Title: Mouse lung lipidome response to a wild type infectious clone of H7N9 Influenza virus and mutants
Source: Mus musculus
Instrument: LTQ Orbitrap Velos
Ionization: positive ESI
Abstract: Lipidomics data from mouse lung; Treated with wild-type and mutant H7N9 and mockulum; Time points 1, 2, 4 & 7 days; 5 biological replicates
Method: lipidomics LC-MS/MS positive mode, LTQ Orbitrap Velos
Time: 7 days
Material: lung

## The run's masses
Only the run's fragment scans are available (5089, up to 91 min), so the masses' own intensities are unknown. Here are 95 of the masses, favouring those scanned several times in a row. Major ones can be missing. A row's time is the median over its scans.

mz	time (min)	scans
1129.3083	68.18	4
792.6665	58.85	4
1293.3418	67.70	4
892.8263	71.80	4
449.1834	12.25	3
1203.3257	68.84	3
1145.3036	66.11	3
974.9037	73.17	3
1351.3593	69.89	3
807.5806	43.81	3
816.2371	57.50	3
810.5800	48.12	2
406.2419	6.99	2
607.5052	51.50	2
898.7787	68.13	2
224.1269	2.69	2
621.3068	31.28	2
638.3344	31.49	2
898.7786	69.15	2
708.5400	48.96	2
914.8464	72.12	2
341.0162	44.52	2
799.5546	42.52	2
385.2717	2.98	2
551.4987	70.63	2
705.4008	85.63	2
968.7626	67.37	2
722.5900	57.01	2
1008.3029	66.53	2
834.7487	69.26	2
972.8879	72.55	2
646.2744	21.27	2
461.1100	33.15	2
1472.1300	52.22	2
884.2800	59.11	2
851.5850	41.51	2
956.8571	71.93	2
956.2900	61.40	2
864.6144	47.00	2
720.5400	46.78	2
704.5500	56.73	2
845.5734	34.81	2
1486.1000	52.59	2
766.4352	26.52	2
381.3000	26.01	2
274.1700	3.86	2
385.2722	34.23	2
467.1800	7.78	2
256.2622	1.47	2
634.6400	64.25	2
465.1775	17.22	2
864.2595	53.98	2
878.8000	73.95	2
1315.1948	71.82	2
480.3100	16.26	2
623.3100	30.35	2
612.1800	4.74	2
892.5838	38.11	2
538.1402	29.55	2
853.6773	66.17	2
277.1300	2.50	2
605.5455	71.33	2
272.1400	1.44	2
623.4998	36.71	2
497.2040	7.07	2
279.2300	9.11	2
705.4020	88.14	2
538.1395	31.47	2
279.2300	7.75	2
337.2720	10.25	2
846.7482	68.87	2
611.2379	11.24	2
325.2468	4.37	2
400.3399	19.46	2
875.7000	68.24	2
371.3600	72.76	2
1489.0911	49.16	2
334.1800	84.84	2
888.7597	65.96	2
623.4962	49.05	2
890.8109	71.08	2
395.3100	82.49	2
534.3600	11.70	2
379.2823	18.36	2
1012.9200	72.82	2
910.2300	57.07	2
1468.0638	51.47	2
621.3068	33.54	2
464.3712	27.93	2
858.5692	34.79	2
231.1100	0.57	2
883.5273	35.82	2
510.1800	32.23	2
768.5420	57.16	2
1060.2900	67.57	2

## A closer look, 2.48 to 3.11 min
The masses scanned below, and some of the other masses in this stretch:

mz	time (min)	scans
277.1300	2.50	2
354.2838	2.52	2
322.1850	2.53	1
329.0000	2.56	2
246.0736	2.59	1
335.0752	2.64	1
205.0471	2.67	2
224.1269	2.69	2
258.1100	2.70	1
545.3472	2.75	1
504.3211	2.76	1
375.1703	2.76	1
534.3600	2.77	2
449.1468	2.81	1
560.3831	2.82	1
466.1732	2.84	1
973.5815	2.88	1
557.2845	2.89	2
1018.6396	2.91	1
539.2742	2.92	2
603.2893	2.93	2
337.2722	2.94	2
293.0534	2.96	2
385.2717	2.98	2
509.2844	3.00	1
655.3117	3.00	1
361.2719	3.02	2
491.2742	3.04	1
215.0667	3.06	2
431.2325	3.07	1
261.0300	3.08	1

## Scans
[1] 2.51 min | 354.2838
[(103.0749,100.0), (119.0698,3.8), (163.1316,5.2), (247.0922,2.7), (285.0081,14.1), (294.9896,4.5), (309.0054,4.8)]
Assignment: Ion formula probably C17H40NO6+. Class: Organooxygen compounds.
Peak formulas, by exact mass: 163.1316: C8H19O3+ | 103.0749: C5H11O2+
Possible structures for C17H36O6 [M+NH4]+ (probability): CCCCOCCOCCOCOCCOCCOCCCC 50% | none of these 50%

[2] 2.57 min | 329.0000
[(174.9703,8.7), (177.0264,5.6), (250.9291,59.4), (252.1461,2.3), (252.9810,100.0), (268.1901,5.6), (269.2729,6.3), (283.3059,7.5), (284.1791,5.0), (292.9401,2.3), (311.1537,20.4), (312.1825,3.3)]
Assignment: Ion formula C10H14KN2O4S2+; adduct and structure open. This scan alone may not settle the call.

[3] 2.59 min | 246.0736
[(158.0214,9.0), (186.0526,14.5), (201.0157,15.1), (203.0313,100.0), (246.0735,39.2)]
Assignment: Precursor loses C2H7N to 201.0157, C2H4O2 to 186.0526.

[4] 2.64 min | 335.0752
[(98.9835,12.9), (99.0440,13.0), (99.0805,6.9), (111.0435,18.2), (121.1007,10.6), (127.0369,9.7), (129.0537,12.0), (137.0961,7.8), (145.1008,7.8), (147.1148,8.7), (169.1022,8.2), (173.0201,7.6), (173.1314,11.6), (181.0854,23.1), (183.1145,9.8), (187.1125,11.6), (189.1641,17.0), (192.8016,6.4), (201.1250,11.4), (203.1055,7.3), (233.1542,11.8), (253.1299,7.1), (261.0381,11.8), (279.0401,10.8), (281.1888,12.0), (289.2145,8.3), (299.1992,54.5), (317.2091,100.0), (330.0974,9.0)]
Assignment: Low-mass fragments fit 145.1008 C11H13+, 137.0961 C9H13O+, 121.1007 C9H13+, 111.0435 C6H7O2+, 99.0805 C6H11O+, 99.0440 C5H7O2+.

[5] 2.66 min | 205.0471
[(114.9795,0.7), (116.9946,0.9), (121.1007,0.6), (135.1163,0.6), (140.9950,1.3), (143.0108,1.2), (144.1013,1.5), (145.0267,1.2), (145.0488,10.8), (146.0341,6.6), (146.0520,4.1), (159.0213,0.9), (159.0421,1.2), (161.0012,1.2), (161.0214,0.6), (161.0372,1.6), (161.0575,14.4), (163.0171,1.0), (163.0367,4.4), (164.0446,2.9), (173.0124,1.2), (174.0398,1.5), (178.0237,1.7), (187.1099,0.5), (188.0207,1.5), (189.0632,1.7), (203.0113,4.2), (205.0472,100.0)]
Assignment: Precursor loses NH3 to 188.0207, C2H2O to 163.0367, CO2 to 161.0575.

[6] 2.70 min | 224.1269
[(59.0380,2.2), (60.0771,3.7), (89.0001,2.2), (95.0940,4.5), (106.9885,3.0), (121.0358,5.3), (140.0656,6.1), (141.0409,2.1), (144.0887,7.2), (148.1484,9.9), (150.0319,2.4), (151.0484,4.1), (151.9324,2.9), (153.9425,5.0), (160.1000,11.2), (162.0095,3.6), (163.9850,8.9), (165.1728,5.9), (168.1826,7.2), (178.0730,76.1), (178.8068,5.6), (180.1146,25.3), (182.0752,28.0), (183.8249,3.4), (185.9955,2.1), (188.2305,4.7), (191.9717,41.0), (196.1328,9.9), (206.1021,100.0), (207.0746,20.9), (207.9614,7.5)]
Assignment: Ion formula C12H18NO3+; adduct and structure open. This scan alone may not settle the call. Some main peaks are unassigned, so the spectrum may be mixed.

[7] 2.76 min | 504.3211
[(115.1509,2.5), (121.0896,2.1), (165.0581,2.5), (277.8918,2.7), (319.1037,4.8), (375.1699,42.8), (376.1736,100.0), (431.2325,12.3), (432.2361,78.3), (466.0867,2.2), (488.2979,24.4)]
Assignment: Ion formula probably C29H47NO4P+. Another ion of the same compound would help confirm this. Some main peaks are unassigned, so the spectrum may be mixed.

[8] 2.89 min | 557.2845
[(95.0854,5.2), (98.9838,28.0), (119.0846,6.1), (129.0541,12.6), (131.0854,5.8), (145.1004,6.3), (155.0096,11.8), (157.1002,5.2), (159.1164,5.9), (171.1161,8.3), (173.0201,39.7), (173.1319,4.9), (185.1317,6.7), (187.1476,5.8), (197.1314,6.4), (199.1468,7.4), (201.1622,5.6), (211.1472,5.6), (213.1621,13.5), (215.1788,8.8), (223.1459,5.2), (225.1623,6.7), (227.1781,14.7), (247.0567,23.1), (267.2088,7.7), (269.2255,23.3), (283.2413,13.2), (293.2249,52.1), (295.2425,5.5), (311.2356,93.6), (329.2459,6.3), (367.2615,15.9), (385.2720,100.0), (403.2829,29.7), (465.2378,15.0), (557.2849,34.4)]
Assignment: Probably LPG 22:6, C28H45O9P, as [M+H]+.
Peak formulas, by exact mass: 557.2849: C28H46O9P+ precursor | 465.2378: C25H38O6P+ | 403.2829: C25H39O4+ | 385.2720: C25H37O3+ | 367.2615: C25H35O2+ | 329.2459: C22H33O2+ | 311.2356: C22H31O+ | 293.2249: C22H29+ | 283.2413: C21H31+ | 269.2255: C20H29+ | 267.2088: C20H27+ | 247.0567: C6H16O8P+ | 227.1781: C17H23+ | 225.1623: C17H21+ | 223.1459: C10H24O3P+ | 215.1788: C16H23+ | 213.1621: C16H21+ | 211.1472: C16H19+ | 201.1622: C15H21+ | 199.1468: C15H19+ | 197.1314: C15H17+ | 187.1476: C14H19+ | 185.1317: C14H17+ | 173.1319: C13H17+ | 173.0201: C3H10O6P+ | 171.1161: C13H15+ | 159.1164: C12H15+ | 157.1002: C12H13+ | 155.0096: C3H8O5P+ | 145.1004: C11H13+ | 131.0854: C10H11+ | 129.0541: C6H9O3+ | 119.0846: C9H11+ | 98.9838: H4O4P+ | 95.0854: C7H11+

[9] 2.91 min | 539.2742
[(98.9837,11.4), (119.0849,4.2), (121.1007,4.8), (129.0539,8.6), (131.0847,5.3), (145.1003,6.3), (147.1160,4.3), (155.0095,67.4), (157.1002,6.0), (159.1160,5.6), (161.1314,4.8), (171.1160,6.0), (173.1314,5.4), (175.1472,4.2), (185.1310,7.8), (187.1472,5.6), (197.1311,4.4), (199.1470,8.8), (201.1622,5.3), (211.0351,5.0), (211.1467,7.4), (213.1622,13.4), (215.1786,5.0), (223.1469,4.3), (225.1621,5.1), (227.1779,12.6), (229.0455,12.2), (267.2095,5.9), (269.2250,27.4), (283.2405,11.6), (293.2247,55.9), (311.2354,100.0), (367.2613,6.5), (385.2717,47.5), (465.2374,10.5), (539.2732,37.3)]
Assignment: Appears at about the same time as scan 8, and the two masses fit one molecule, C28H45O9P, as [M+H]+ there and [M+H-H2O]+ here. The ion is then C28H44O8P+.
Peak formulas, by exact mass: 539.2732: C28H44O8P+ precursor | 465.2374: C25H38O6P+ | 385.2717: C25H37O3+ | 367.2613: C25H35O2+ | 311.2354: C22H31O+ | 293.2247: C22H29+ | 283.2405: C21H31+ | 269.2250: C20H29+ | 267.2095: C20H27+ | 229.0455: C6H14O7P+ | 227.1779: C17H23+ | 225.1621: C17H21+ | 223.1469: C17H19+ | 215.1786: C16H23+ | 213.1622: C16H21+ | 211.1467: C16H19+ | 211.0351: C6H12O6P+ | 201.1622: C15H21+ | 199.1470: C15H19+ | 197.1311: C15H17+ | 187.1472: C14H19+ | 185.1310: C14H17+ | 175.1472: C13H19+ | 173.1314: C13H17+ | 171.1160: C13H15+ | 161.1314: C12H17+ | 159.1160: C12H15+ | 157.1002: C12H13+ | 155.0095: C3H8O5P+ | 147.1160: C11H15+ | 145.1003: C11H13+ | 131.0847: C10H11+ | 129.0539: C6H9O3+ | 121.1007: C9H13+ | 119.0849: C9H11+ | 98.9837: H4O4P+

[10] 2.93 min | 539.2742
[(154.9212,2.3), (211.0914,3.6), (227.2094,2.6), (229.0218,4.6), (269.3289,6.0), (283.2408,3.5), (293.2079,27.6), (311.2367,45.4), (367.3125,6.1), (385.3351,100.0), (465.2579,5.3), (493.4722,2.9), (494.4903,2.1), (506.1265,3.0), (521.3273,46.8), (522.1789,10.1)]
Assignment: Comes out with scan 8, and together they fit one molecule, C28H45O9P, as [M+H]+ there and [M+H-H2O]+ here. That would make the ion C28H44O8P+.

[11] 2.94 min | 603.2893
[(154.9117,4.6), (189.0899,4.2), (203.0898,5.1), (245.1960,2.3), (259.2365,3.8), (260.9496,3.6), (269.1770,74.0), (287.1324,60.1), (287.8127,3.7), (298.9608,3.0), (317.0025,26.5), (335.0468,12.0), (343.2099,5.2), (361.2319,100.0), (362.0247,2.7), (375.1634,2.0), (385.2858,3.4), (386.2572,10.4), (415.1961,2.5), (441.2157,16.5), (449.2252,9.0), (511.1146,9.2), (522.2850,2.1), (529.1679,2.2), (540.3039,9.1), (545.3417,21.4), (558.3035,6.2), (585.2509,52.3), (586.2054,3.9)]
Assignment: Ion formula probably C29H48O11P+. This scan alone may not settle the call.

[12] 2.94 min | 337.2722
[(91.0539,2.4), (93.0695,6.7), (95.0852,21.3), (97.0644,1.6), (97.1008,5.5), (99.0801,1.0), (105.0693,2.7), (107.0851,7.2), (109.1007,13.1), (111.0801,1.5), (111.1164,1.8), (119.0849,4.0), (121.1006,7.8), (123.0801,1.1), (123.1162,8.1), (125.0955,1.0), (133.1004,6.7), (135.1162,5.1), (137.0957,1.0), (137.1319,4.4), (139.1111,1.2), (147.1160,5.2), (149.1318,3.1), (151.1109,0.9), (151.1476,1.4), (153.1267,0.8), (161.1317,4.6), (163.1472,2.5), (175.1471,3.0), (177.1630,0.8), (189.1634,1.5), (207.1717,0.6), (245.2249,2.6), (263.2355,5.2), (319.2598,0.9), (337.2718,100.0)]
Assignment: Probably MG 18:2, C21H38O4, as [M+H-H2O]+.
Peak formulas, by exact mass: 337.2718: C21H37O3+ precursor | 263.2355: C18H31O+ | 245.2249: C18H29+ | 189.1634: C14H21+ | 175.1471: C13H19+ | 163.1472: C12H19+ | 161.1317: C12H17+ | 151.1476: C11H19+ | 151.1109: C10H15O+ | 149.1318: C11H17+ | 147.1160: C11H15+ | 139.1111: C9H15O+ | 137.1319: C10H17+ | 137.0957: C9H13O+ | 135.1162: C10H15+ | 133.1004: C10H13+ | 125.0955: C8H13O+ | 123.1162: C9H15+ | 123.0801: C8H11O+ | 121.1006: C9H13+ | 119.0849: C9H11+ | 111.1164: C8H15+ | 111.0801: C7H11O+ | 109.1007: C8H13+ | 107.0851: C8H11+ | 105.0693: C8H9+ | 99.0801: C6H11O+ | 97.1008: C7H13+ | 97.0644: C6H9O+ | 95.0852: C7H11+ | 93.0695: C7H9+ | 91.0539: C7H7+

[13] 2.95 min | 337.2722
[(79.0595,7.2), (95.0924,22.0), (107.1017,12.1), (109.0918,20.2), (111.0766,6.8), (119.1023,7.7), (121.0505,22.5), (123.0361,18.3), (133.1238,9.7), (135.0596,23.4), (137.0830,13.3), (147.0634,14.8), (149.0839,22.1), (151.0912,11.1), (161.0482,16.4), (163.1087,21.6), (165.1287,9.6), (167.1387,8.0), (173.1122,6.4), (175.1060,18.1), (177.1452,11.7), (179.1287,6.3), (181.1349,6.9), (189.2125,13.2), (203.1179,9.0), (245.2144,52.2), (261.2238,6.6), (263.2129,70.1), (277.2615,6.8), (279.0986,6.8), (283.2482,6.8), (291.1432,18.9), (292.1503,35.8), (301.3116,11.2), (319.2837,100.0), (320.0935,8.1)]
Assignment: Ion formula C21H37O3+; adduct and structure open. This scan alone may not settle the call. Some main peaks are unassigned, so the spectrum may be mixed.

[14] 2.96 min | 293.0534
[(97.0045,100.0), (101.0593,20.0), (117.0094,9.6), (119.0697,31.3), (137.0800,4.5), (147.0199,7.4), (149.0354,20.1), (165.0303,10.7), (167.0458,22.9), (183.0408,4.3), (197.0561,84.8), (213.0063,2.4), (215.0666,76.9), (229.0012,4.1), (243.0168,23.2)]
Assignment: Ranked ion formulas (unconfirmed): C7H19O8P2+ 0.59; C12H15NaO5P+ 0.08. Top candidate: [M+H]+ of C7H18O8P2. Under C7H19O8P2+: fragments: 243.0168 C6H13O6P2+, 229.0012 C5H11O6P2+, 197.0561 C6H14O5P+, 183.0408 C5H12O5P+, 167.0458 C5H12O4P+, 165.0303 C5H10O4P+, 149.0354 C5H10O3P+, 147.0199 C5H8O3P+, 137.0800 C5H13O4+, 119.0697 C5H11O3+, 101.0593 C5H9O2+, 97.0045 CH6O3P+.

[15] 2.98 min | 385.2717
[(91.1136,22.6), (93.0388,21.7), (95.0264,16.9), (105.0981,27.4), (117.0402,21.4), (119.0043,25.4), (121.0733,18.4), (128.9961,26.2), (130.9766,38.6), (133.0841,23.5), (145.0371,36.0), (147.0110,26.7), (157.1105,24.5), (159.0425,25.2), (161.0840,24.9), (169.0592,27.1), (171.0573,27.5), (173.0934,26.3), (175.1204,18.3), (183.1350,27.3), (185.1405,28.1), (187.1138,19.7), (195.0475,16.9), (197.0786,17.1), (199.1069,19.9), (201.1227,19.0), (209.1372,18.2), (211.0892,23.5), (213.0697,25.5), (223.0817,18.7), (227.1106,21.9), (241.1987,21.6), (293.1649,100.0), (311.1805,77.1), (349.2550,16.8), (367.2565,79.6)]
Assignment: Ion formula C25H37O3+; adduct and structure open. This scan alone may not settle the call. Some main peaks are unassigned, so the spectrum may be mixed.

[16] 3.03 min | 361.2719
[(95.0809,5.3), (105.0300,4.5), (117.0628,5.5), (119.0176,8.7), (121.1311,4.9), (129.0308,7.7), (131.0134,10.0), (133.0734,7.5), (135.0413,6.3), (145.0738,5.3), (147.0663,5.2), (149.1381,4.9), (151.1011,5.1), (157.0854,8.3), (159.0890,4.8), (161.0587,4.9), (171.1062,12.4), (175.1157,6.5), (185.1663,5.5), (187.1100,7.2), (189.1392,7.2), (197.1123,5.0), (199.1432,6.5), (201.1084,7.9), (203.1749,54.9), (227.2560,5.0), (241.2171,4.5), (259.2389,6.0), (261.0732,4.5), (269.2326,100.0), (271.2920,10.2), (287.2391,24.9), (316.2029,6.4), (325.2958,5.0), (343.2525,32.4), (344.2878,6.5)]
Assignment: Ion formula probably C23H37O3+. Some main peaks are unassigned, so the spectrum may be mixed.

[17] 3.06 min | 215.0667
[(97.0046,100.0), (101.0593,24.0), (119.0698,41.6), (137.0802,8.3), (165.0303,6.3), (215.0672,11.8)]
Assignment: Ion formula probably C6H16O6P+. Class: Organic phosphonic acids and derivatives.
Peak formulas, by exact mass: 215.0672: C6H16O6P+ precursor | 165.0303: C5H10O4P+ | 119.0698: C5H11O3+ | 101.0593: C5H9O2+ | 97.0046: CH6O3P+

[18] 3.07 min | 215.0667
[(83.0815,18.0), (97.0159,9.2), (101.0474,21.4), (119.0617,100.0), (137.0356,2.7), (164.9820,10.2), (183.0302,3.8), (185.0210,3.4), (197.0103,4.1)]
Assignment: Ranked ion formulas (unconfirmed): C6H16O6P+ 0.55. Top candidate: [M+H]+ of C6H15O6P.

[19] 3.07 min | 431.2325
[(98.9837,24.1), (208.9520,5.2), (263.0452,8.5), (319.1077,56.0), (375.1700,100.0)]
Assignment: Ranked ion formulas (unconfirmed): C25H36O4P+ 0.12. Precursor loses C4H8 to 375.1700.

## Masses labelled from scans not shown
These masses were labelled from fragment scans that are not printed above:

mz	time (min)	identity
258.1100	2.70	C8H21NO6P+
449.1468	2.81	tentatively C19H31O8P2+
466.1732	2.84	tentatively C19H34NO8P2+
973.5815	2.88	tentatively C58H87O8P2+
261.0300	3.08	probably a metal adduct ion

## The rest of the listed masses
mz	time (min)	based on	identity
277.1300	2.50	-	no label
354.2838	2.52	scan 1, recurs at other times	tentatively C17H40NO6+ (perhaps background, or a peak's tail)
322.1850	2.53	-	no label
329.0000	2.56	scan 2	probably C10H14KN2O4S2+
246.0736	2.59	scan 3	no label
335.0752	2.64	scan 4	no label
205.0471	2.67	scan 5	no label
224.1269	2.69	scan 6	probably C12H18NO3+ (the spectrum may be mixed)
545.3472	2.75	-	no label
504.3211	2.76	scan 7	tentatively C29H47NO4P+ (the spectrum may be mixed)
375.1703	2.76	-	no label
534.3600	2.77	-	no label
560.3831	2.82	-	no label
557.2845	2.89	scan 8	likely LPG 22:6, C28H45O9P [M+H]+
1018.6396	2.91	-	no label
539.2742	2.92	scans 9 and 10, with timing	probably [M+H-H2O]+ of the molecule that gives 557.2845 (likely LPG 22:6)
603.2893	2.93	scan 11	tentatively C29H48O11P+
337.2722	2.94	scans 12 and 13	likely MG 18:2, C21H38O4 [M+H-H2O]+
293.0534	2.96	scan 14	no label
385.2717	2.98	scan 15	probably C25H37O3+ (the spectrum may be mixed)
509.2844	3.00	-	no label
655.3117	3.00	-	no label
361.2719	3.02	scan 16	tentatively C23H37O3+ (the spectrum may be mixed)
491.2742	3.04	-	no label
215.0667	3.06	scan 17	tentatively C6H16O6P+
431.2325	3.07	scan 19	no label

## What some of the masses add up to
- At 2.89 min, 2 masses probably come from one molecule, likely LPG 22:6 (C28H45O9P): 557.2845 [M+H]+ and 539.2742 [M+H-H2O]+.